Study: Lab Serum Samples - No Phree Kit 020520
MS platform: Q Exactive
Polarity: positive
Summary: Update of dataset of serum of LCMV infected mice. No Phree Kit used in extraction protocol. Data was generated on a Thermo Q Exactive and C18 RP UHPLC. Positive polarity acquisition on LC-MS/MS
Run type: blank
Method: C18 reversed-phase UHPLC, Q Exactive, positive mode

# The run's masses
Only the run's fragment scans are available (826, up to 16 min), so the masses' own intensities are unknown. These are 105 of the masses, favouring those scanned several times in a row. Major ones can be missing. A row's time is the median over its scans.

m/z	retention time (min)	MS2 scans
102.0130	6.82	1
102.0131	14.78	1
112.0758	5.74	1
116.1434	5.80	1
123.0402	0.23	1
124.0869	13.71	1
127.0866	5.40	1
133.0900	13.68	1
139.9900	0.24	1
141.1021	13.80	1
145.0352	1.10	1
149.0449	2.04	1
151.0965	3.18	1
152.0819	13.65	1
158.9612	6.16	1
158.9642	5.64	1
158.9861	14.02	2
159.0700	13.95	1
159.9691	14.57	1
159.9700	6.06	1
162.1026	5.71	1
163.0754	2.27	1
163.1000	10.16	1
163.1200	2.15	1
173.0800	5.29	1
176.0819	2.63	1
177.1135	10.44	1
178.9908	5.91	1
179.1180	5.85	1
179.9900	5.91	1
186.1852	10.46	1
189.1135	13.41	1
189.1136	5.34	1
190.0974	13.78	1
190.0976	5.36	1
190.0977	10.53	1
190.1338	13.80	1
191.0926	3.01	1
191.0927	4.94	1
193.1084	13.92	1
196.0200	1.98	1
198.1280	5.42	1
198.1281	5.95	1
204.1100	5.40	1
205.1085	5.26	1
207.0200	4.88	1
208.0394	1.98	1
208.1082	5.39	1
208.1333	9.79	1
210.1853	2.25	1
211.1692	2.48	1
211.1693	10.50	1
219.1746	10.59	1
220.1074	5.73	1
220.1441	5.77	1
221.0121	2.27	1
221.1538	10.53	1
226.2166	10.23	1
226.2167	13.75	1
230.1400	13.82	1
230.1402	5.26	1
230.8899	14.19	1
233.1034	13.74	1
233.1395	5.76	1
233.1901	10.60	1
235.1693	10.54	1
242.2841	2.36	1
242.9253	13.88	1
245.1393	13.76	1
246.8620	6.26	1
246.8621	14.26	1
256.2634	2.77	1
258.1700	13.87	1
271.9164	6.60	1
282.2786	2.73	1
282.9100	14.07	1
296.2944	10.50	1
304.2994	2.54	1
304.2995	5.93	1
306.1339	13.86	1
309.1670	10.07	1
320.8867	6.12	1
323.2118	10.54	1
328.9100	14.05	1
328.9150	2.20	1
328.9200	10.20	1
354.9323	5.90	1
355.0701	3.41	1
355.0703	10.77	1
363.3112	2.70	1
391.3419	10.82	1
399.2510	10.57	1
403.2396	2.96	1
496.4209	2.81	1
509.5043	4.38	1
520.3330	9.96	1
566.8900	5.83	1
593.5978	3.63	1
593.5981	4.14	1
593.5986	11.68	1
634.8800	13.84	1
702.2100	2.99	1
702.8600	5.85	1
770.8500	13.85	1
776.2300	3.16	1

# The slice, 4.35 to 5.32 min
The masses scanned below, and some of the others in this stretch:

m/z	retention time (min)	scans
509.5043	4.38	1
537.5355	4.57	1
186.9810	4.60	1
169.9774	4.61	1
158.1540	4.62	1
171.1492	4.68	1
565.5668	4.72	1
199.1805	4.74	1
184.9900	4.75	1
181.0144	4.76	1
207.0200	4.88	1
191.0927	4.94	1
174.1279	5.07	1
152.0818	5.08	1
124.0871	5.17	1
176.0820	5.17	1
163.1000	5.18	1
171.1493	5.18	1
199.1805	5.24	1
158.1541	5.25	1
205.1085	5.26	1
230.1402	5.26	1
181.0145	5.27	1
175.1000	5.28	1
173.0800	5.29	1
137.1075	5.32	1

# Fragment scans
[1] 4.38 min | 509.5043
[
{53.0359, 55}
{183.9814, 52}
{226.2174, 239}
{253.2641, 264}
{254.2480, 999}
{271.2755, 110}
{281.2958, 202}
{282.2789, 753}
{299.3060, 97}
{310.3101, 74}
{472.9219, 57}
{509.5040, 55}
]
Peaks explained: 299.3060 C18H39N2O+, 281.2958 C18H37N2+, 271.2755 C16H35N2O+, 254.2480 C16H32NO+, 253.2641 C16H33N2+, 226.2174 C14H28NO+. Likely formula C32H64N2O2 ([M+H]+, ion C32H65N2O2+). Estimated probability 0.93. Likely class: Fatty Acyls.
Ranked candidates for C32H64N2O2 [M+H]+:
50% N-[2-(tetradecanoylamino)ethyl]hexadecanamide, CCCCCCCCCCCCCCCC(=O)NCCNC(=O)CCCCCCCCCCCCC
50% something else

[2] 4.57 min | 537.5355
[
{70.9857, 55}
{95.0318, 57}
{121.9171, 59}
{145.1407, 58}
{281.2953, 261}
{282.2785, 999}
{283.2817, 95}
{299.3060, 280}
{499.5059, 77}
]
Ion formula probably C34H69N2O2+. This spectrum alone may not be enough to confirm it.

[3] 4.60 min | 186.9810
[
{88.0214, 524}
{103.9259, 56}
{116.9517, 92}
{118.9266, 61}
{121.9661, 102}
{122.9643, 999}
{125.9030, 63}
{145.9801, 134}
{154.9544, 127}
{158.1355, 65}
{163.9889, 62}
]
Neutral losses: CH4O to 154.9544, CH2O2 + H2O to 122.9643.

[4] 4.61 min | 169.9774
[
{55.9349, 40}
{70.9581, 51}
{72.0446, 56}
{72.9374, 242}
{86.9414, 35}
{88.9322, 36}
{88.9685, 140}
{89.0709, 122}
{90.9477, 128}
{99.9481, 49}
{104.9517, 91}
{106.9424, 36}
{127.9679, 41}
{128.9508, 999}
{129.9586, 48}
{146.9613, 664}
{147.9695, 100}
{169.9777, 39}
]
Reads as inorganic or metal-containing ion. Estimated probability 0.80.

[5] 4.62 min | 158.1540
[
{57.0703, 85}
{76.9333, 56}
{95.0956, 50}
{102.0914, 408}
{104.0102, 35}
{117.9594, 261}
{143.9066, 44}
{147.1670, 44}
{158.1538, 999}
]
Ion formula probably C9H20NO+. This spectrum alone may not be enough to confirm it. Estimated probability 0.83.

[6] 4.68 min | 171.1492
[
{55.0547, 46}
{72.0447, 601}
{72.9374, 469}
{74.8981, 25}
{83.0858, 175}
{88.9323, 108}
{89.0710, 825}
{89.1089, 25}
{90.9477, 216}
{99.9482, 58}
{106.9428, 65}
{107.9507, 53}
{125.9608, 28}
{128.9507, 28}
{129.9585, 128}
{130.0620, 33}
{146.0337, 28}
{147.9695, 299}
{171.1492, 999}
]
Ion formula probably C9H19N2O+. This spectrum alone may not be enough to confirm it. Estimated probability 0.74.
Ranked candidates for C9H18N2O [M+H]+:
37% 3-Cyclohexyl-1,1-dimethylurea, CN(C)C(=O)NC1CCCCC1
63% something else

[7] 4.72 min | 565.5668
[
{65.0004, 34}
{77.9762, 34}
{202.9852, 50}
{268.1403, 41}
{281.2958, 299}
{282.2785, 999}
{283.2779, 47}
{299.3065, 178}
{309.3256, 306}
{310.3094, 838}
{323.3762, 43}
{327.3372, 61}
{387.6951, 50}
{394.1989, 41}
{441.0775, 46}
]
Ion formula probably C36H73N2O2+. This spectrum alone may not be enough to confirm it.

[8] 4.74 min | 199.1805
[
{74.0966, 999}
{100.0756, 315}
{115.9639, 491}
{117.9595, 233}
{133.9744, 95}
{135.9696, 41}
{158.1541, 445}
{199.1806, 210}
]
Peaks explained: 158.1541 C9H20NO+, 100.0756 C5H10NO+, 74.0966 C4H12N+. Ion formula C11H23N2O+; adduct and structure open. Estimated probability 0.96. Likely class: Organic carbonic acids and derivatives.

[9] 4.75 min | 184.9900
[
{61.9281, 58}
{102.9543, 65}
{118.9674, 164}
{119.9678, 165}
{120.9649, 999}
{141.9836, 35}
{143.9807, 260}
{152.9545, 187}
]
Reads as inorganic or metal-containing ion. Estimated probability 0.80.

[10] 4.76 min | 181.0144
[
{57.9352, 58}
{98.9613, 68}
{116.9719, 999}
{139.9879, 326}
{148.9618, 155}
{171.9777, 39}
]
Reads as inorganic or metal-containing ion. Estimated probability 0.80.

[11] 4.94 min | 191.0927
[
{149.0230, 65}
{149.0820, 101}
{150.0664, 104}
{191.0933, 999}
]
Ion formula probably C9H11N4O+. This spectrum alone may not be enough to confirm it. Estimated probability 0.69.

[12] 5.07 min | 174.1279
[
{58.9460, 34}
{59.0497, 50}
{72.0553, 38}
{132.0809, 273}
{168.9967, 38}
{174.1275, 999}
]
Likely formula C12H15N ([M+H]+, ion C12H16N+). Estimated probability 0.90.

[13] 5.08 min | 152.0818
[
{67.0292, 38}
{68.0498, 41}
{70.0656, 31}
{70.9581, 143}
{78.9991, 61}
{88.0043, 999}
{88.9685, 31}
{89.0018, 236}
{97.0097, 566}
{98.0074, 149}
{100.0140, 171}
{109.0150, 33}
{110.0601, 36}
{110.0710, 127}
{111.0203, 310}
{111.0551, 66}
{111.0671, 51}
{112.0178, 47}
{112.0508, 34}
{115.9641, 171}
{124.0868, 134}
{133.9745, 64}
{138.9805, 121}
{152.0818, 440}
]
Peaks explained: 124.0868 C6H10N3+, 110.0710 C5H8N3+. Ion formula probably C7H10N3O+.

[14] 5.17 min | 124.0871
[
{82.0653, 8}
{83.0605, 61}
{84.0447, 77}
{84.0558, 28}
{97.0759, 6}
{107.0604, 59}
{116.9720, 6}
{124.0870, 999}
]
Ion formula C6H10N3+; adduct and structure open. Estimated probability 1.00.

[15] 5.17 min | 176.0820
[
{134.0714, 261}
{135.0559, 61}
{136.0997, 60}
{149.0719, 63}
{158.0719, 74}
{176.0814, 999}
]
Peaks explained: 158.0719 C9H8N3+, 149.0719 C8H9N2O+, 135.0559 C7H7N2O+, 134.0714 C7H8N3+. Likely formula C9H9N3O ([M+H]+, ion C9H10N3O+). Estimated probability 0.92.
Ranked candidates for C9H9N3O [M+H]+:
8% N-[3-(cyanomethyl)-2-pyridinyl]acetamide, CC(=O)Nc1ncccc1CC#N
3% 1-(6-methylpyrrolo[3,4-d]pyrimidin-7-yl)ethanone, CC(=O)c1c2ncncc2cn1C
89% something else

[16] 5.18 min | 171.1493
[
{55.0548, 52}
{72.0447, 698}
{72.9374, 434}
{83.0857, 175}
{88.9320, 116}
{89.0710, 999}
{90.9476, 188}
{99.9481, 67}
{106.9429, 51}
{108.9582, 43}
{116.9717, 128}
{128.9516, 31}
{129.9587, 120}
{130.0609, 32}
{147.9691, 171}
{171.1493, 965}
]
Assigned ions: 89.0710 C3H9N2O+, 83.0857 C6H11+, 72.0447 C3H6NO+, 55.0548 C4H7+. Likely formula C9H18N2O ([M+H]+, ion C9H19N2O+). Estimated probability 0.97.
Ranked candidates for C9H18N2O [M+H]+:
29% 3-Cyclohexyl-1,1-dimethylurea, CN(C)C(=O)NC1CCCCC1
71% something else

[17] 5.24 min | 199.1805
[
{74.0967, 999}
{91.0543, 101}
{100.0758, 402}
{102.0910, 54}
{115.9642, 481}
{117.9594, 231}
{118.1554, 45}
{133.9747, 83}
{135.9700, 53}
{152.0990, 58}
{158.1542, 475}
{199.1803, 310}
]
Peaks explained: 158.1542 C9H20NO+, 100.0758 C5H10NO+, 91.0543 C7H7+, 74.0967 C4H12N+. Ion formula C11H23N2O+; adduct and structure open. Estimated probability 0.99.

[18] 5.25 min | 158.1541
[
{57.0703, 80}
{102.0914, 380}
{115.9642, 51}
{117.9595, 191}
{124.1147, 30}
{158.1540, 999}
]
Peaks explained: 102.0914 C5H12NO+, 57.0703 C4H9+. Ion formula C9H20NO+; adduct and structure open. Possibly formed in the source. Estimated probability 0.99.

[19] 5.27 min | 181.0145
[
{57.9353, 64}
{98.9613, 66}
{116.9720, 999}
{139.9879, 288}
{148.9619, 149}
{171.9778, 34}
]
Reads as inorganic or metal-containing ion. Estimated probability 0.80.

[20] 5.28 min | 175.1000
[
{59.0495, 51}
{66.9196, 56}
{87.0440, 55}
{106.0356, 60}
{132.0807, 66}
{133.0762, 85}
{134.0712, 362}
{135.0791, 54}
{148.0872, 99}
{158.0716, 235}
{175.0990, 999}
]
Fragment formulas: 158.0716 C9H8N3+, 148.0872 C8H10N3+, 134.0712 C7H8N3+, 133.0762 C8H9N2+. Ion formula C9H11N4+; adduct and structure open. Estimated probability 0.91.

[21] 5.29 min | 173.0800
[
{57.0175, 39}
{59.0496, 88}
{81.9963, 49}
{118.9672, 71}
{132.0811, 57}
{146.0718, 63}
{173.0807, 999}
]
Ion formula C7H10N4Na+; adduct and structure open. Another ion of the same compound would help confirm this.

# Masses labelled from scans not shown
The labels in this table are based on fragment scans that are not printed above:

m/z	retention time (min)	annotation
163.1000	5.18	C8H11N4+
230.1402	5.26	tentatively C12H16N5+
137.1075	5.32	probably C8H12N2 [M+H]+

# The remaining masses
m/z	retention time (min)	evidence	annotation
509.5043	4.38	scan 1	probably C32H64N2O2 [M+H]+
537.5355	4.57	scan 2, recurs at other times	tentatively C34H69N2O2+ (perhaps background, or a peak's tail)
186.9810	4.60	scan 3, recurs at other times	unlabelled (perhaps background, or a peak's tail)
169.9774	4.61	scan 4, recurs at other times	probably an inorganic or metal-containing ion (perhaps background, or a peak's tail)
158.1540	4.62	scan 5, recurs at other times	tentatively C9H20NO+ (perhaps background, or a peak's tail)
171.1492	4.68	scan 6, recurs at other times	tentatively C9H19N2O+ (perhaps background, or a peak's tail)
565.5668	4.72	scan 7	tentatively C36H73N2O2+
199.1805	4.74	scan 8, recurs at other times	C11H23N2O+ (perhaps background, or a peak's tail)
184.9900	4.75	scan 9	probably an inorganic or metal-containing ion
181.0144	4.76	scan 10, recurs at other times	probably an inorganic or metal-containing ion (perhaps background, or a peak's tail)
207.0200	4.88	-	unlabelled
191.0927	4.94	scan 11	tentatively C9H11N4O+
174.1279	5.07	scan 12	probably C12H15N [M+H]+
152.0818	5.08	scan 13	tentatively C7H10N3O+
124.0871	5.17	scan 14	C6H10N3+
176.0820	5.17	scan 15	probably C9H9N3O [M+H]+
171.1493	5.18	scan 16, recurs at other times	probably C9H18N2O [M+H]+ (perhaps background, or a peak's tail)
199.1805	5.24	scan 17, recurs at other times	C11H23N2O+ (perhaps background, or a peak's tail)
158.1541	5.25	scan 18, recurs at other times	C9H20NO+ (perhaps background, or a peak's tail)
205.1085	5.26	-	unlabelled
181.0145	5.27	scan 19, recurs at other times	probably an inorganic or metal-containing ion (perhaps background, or a peak's tail)
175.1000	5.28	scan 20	C9H11N4+
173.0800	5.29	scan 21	probably C7H10N4Na+